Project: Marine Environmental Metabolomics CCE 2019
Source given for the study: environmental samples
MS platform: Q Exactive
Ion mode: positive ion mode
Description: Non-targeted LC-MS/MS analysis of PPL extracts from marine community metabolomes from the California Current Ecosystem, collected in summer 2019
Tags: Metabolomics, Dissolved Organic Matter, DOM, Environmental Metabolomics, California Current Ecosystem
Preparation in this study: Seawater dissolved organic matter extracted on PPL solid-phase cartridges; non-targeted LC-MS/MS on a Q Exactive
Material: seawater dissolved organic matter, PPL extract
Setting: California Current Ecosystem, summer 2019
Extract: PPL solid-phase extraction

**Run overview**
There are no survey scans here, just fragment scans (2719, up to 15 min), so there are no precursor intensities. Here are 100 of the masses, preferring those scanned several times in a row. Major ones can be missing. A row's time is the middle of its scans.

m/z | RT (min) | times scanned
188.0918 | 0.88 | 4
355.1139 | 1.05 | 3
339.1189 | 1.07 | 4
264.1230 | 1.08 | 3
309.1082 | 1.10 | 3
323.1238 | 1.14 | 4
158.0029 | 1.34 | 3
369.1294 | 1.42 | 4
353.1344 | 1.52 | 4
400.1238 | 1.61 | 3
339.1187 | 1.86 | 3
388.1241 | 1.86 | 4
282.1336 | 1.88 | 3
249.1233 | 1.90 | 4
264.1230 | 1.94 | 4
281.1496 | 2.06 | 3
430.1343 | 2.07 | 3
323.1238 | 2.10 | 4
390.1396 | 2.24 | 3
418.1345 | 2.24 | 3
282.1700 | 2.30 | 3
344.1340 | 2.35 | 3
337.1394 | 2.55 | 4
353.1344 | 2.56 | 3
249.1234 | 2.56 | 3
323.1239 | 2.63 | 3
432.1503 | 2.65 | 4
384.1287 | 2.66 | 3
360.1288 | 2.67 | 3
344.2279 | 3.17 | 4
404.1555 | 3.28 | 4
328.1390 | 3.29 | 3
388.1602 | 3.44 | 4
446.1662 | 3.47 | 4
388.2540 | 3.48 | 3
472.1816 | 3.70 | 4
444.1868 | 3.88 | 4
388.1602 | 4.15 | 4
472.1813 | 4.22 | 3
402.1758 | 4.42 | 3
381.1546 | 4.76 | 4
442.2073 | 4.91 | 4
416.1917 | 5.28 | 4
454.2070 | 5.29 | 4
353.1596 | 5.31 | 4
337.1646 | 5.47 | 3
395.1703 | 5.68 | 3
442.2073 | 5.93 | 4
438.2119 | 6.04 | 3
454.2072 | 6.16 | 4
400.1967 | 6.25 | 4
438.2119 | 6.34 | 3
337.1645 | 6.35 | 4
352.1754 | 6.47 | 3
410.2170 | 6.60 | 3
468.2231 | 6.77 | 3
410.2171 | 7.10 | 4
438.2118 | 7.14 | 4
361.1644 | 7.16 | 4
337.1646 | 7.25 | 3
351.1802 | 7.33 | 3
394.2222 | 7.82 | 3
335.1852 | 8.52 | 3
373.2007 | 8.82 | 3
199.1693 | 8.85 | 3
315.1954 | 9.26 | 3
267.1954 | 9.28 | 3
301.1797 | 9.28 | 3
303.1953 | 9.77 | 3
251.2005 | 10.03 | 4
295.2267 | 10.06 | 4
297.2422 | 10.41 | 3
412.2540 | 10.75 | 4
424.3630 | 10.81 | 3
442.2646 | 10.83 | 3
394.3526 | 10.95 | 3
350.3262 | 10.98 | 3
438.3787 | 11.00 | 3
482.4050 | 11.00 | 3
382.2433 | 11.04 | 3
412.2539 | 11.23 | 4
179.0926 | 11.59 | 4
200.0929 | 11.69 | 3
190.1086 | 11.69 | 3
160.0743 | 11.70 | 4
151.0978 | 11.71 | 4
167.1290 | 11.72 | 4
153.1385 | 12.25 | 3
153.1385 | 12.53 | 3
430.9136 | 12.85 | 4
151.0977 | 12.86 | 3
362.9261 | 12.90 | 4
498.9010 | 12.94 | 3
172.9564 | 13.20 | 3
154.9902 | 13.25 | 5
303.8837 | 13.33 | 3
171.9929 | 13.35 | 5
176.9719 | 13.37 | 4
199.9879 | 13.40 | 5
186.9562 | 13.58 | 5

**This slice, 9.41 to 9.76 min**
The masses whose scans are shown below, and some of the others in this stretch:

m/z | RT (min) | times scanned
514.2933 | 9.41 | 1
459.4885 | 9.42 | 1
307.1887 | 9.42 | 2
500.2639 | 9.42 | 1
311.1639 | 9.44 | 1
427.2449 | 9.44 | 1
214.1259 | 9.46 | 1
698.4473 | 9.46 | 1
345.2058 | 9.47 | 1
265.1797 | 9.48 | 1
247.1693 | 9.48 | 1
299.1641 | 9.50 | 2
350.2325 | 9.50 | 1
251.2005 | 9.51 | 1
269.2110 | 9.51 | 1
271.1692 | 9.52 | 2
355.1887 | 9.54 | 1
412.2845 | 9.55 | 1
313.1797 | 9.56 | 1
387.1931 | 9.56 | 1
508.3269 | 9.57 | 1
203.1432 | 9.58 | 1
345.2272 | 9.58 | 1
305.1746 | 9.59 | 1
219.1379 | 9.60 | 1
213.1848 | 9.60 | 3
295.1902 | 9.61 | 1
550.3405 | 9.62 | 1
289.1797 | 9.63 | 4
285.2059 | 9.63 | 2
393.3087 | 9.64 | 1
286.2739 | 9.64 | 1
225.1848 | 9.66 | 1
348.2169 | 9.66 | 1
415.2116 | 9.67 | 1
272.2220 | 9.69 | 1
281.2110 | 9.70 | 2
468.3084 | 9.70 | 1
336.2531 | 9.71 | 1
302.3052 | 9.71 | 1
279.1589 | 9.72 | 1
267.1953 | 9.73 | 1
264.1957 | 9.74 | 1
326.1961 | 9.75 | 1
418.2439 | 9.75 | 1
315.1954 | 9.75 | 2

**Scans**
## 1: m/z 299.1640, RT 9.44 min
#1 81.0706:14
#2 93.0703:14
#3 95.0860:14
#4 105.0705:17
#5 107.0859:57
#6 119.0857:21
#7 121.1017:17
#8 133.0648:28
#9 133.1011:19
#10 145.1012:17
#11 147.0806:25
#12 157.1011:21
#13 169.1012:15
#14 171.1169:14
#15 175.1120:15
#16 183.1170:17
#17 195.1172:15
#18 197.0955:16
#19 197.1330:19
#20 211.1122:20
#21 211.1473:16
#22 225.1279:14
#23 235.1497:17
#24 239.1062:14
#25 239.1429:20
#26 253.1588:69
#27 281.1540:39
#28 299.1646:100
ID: Ion formula C19H23O3+; adduct and structure open.

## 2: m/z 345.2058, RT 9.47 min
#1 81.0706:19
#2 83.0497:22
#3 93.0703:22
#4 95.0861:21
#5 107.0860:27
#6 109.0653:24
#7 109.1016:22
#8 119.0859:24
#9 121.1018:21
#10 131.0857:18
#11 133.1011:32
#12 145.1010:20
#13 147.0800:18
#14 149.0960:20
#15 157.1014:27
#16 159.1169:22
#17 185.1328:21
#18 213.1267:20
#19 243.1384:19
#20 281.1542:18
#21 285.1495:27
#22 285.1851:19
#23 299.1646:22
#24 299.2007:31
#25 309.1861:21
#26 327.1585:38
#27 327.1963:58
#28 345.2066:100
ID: Fragment formulas: 327.1963 C21H27O3+, 299.2007 C20H27O2+, 107.0860 C8H11+. Ion formula C21H29O4+; adduct and structure open.
Possible structures (probability):
  6% CC1=CC2C(O)C(C)CC2C2OC(=O)OC3CC(C)(C)C(CC1=O)C32C as [M+H-H2O]+
  4% 17,21-dihydroxy-5beta-pregnane-3,11,20-trione, CC12CCC(=O)CC1CCC1C2C(=O)CC2(C)C1CCC2(O)C(=O)CO as [M+H-H2O]+
  4% CC1=C2C(O)C(=O)OC3CC4C(C)(C)C(=O)C=CC4(C)C(CC1)C23C as [M+H]+
  4% CC(C)C12C=C3C(O)CC4C5(C)CCC(OC(=O)C5)C4(C)C3(CC1)OO2 as [M+H-H2O]+
  82% something else

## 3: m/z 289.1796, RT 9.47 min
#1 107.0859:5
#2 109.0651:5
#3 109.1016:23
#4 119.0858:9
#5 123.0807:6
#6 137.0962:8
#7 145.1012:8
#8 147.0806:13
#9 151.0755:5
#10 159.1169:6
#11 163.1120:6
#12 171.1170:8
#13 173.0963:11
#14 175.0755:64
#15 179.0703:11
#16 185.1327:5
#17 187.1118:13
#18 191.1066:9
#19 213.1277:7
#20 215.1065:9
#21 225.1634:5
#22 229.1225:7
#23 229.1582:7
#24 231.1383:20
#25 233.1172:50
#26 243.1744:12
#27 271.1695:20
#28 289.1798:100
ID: Peaks explained: 233.1172 C14H17O3+, 175.0755 C11H11O2+. Ion formula C18H25O3+; adduct and structure open. Likely class: Prenol lipids.
Possible structures for C18H24O3 [M+H]+ (probability):
  11% CC(=O)C=CC=C(C)C=CC1=C(C)C(=O)C(O)CC1(C)C
  89% something else

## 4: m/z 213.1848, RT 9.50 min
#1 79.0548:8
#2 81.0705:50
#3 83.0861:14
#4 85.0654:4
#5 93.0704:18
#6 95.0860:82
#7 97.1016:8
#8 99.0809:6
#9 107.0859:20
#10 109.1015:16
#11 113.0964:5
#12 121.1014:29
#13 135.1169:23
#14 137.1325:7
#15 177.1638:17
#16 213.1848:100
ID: C13H25O2+; most likely C13H24O2 as [M+H]+. No structure assigned.

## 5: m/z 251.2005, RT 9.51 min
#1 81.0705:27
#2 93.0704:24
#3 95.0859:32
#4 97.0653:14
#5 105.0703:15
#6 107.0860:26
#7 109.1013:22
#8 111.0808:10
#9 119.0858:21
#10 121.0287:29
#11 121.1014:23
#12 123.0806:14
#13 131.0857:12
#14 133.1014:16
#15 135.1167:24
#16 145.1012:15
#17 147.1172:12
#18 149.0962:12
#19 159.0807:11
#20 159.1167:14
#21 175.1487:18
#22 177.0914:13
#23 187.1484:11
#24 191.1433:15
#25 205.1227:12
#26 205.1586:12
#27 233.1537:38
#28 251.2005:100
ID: Precursor loses C2H6O to 205.1586. Ion formula C16H27O2+; adduct and structure open.

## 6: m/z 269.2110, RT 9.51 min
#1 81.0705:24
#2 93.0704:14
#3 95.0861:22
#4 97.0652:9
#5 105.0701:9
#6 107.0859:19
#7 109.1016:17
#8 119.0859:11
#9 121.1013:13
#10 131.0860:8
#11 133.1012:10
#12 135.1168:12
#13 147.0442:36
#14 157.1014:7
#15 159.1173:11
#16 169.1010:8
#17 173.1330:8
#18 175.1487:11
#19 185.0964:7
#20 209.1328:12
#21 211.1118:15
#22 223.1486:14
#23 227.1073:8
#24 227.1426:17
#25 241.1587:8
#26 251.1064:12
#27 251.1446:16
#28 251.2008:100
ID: Ion formula C16H29O3+; adduct and structure open.

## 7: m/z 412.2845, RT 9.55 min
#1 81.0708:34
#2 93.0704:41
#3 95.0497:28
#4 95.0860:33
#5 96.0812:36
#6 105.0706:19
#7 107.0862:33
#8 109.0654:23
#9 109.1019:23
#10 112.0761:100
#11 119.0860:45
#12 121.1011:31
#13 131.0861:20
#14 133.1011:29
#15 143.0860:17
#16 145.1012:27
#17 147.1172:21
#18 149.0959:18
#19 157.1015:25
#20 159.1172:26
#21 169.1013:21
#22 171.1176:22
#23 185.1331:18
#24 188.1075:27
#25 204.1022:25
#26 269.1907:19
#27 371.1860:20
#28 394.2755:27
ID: Assigned product ions: 119.0860 C9H11+, 112.0761 C6H10NO+. Ion formula C26H38NO3+; adduct and structure open.

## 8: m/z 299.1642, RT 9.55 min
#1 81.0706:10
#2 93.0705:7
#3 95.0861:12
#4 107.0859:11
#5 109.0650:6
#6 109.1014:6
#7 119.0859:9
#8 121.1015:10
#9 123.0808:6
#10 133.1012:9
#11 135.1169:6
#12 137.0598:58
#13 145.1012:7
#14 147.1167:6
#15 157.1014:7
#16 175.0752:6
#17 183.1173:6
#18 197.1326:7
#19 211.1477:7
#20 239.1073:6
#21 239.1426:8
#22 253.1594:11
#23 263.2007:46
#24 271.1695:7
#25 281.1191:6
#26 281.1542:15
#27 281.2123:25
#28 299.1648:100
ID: Ion formula C19H23O3+; adduct and structure open.

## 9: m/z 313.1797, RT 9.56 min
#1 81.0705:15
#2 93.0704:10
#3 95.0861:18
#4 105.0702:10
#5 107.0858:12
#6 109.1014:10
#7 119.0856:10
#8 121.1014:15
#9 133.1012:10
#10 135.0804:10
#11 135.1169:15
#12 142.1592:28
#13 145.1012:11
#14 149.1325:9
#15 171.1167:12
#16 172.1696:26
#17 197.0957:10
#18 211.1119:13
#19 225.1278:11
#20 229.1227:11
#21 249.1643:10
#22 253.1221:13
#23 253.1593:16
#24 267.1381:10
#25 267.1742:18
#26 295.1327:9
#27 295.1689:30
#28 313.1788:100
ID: Precursor loses CH2O2 to 267.1742, C2H6O to 267.1381, C2H4O2 to 253.1593, CH2O2 + H2O to 249.1643. By mass alone: 142.1592 C9H20N+, 135.1169 C10H15+, 121.1014 C9H13+, 95.0861 C7H11+, 81.0705 C6H9+.

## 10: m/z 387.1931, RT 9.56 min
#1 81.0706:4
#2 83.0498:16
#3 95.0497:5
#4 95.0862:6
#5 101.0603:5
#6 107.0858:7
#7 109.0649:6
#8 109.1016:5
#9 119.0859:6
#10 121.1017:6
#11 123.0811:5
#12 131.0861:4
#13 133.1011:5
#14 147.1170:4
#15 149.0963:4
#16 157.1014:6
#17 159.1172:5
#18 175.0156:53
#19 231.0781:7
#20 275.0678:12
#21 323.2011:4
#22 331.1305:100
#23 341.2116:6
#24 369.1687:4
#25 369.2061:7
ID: Ion formula probably C21H32KO4+. A better scan would help confirm this.

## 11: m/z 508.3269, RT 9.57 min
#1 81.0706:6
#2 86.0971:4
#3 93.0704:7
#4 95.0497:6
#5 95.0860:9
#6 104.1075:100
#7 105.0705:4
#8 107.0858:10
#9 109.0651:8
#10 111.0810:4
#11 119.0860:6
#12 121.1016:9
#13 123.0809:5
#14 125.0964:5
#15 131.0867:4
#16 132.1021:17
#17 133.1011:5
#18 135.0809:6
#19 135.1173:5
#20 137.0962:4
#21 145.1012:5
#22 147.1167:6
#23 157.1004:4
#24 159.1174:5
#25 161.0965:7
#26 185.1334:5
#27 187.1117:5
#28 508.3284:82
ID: Fragments: 132.1021 C6H14NO2+, 121.1016 C9H13+, 109.0651 C7H9O+, 107.0858 C8H11+, 104.1075 C5H14NO+, 95.0860 C7H11+. Ion formula C28H46NO7+; adduct and structure open.

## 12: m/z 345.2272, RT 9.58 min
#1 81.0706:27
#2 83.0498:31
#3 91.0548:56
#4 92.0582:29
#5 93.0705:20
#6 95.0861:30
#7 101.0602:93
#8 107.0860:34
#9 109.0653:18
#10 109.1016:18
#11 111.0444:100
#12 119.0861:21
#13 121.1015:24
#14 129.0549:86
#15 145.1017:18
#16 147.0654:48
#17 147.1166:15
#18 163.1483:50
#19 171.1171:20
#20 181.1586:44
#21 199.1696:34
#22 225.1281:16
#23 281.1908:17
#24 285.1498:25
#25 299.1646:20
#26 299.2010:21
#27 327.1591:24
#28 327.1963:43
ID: Precursor loses C6H10O4 to 199.1696. C18H33O6+; most likely C18H32O6 as [M+H]+. No structure assigned.

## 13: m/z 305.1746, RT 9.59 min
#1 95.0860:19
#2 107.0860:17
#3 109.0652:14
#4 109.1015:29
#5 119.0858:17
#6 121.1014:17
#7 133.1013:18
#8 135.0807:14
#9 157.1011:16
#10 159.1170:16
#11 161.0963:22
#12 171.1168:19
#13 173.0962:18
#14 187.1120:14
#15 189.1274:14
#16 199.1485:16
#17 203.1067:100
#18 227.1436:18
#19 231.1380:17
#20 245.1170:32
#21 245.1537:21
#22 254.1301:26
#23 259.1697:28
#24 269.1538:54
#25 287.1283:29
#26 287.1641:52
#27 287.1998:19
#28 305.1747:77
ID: Ion formula C18H25O4+; adduct and structure open.

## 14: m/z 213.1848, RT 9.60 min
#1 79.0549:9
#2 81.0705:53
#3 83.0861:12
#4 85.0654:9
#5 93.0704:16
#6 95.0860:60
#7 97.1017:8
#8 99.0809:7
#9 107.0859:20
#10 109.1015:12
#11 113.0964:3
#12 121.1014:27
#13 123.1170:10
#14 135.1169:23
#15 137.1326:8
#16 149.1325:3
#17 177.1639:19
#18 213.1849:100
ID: Peaks explained: 135.1169 C10H15+, 95.0860 C7H11+, 81.0705 C6H9+. C13H25O2+; most likely C13H24O2 as [M+H]+. No structure assigned.

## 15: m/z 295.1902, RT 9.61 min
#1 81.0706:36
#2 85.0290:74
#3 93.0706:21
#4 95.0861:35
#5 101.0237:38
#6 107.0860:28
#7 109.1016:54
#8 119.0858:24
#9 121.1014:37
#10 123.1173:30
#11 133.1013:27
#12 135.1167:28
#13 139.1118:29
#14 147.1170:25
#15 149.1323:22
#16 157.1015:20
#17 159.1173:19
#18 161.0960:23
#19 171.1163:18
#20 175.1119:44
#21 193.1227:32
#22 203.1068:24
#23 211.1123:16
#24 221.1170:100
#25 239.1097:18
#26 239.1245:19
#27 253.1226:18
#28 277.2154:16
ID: Precursor loses C6H10O4 to 149.1323. C17H27O4+; most likely C17H26O4 as [M+H]+. No structure assigned. A better scan would help confirm this.

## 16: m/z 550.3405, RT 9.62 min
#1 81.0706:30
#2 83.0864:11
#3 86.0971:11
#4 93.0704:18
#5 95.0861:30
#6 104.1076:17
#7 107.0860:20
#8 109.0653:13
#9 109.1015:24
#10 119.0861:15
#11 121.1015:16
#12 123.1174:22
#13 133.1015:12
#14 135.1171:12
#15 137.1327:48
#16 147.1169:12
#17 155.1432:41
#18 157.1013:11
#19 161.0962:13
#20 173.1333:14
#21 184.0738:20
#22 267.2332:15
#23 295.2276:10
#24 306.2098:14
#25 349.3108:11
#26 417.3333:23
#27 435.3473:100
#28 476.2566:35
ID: C27H52NO8S+; most likely C27H48O8S as [M+NH4]+. No structure assigned.

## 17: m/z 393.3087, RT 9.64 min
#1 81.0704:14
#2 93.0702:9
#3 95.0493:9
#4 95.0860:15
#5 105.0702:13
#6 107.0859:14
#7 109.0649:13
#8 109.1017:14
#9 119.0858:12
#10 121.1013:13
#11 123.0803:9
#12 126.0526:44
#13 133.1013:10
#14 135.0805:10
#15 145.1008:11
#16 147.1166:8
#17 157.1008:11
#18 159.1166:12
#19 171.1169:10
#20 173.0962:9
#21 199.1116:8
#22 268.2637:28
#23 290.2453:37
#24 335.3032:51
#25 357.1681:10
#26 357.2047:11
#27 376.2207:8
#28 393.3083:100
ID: Ion formula probably C21H42N2NaO3+. Likely class: Carboxylic acids and derivatives.

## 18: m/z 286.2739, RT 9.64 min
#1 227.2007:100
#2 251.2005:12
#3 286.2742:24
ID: Precursor loses C3H9N to 227.2007. C17H36NO2+; most likely C17H36NO2 as [M]+. No structure assigned.
Possible structures for C17H36NO2 [M]+ (probability):
  36% 2-dodecanoyloxyethyl(trimethyl)azanium, CCCCCCCCCCCC(=O)OCC[N+](C)(C)C
  64% something else

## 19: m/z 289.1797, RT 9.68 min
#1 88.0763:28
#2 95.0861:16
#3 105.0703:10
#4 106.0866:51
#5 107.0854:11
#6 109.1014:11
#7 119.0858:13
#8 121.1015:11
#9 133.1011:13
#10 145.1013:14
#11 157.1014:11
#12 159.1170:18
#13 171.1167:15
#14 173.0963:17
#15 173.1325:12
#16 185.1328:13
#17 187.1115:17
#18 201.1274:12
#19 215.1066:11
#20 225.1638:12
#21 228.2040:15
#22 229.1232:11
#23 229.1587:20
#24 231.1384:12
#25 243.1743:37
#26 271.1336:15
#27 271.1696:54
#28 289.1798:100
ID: Assigned ions: 271.1696 C18H23O2+, 243.1743 C17H23O+. Ion formula C18H25O3+; adduct and structure open.

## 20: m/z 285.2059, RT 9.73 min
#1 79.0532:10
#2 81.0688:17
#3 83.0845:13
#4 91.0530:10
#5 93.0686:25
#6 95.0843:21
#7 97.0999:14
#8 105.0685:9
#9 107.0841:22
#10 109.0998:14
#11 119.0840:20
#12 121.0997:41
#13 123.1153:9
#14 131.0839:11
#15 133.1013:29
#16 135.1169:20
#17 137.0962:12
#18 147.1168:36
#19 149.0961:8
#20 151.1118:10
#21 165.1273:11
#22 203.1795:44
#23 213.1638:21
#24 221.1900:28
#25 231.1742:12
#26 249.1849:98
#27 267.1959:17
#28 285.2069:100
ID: Assigned product ions: 249.1849 C16H25O2+, 203.1795 C15H23+, 147.1168 C11H15+. Ion formula C16H29O4+; adduct and structure open.

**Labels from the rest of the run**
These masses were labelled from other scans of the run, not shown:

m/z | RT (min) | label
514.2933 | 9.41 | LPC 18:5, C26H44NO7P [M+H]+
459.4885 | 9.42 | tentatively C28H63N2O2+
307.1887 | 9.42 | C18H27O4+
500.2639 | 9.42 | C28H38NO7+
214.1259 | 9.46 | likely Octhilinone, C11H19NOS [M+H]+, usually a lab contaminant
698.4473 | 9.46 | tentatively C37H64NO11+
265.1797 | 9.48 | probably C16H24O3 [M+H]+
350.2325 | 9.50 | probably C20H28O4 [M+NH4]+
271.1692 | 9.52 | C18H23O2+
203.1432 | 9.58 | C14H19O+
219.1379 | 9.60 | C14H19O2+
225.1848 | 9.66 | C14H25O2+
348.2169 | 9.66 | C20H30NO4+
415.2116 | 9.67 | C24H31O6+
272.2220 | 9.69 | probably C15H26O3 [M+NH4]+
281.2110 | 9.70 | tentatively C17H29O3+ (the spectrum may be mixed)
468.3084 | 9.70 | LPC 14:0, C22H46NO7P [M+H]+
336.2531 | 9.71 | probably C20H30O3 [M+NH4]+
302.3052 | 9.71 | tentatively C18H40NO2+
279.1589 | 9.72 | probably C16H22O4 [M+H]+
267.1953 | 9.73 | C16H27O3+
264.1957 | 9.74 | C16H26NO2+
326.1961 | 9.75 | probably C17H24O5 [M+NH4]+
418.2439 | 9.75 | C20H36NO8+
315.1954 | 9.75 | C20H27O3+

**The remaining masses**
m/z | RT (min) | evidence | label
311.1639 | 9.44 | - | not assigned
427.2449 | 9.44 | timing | probably [2M+H]+ of the molecule that gives 214.1259 (likely Octhilinone), usually a lab contaminant
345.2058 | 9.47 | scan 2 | C21H29O4+
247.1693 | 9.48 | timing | probably [M+H-H2O]+ of the molecule that gives 265.1797 (C16H24O3)
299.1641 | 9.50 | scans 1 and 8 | C19H23O3+
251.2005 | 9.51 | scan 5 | C16H27O2+
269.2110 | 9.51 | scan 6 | C16H29O3+
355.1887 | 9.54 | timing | probably [M+Na]+ of the molecule that gives 350.2325 (C20H28O4)
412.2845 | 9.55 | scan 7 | C26H38NO3+
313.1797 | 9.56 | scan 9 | not assigned
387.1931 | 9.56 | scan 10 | tentatively C21H32KO4+
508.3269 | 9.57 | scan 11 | C28H46NO7+
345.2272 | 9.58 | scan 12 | probably C18H32O6 [M+H]+
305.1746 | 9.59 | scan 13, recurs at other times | C18H25O4+ (perhaps background, or a peak's tail)
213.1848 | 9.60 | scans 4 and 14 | probably C13H24O2 [M+H]+
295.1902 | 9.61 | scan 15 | probably C17H26O4 [M+H]+
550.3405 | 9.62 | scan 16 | probably C27H48O8S [M+NH4]+
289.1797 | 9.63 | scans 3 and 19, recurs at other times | C18H25O3+ (perhaps background, or a peak's tail)
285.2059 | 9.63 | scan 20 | C16H29O4+
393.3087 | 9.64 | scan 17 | tentatively C21H42N2NaO3+
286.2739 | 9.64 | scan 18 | probably C17H36NO2 [M]+

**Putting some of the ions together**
- At 9.46 min, 2 masses probably come from one molecule, likely Octhilinone (C11H19NOS), usually a lab contaminant: 214.1259 [M+H]+ and 427.2449 [2M+H]+.
- At 9.48 min, 2 masses probably come from one molecule, C16H24O3: 265.1797 [M+H]+ and 247.1693 [M+H-H2O]+.
- At 9.50 min, 2 masses probably come from one molecule, C20H28O4: 350.2325 [M+NH4]+ and 355.1887 [M+Na]+.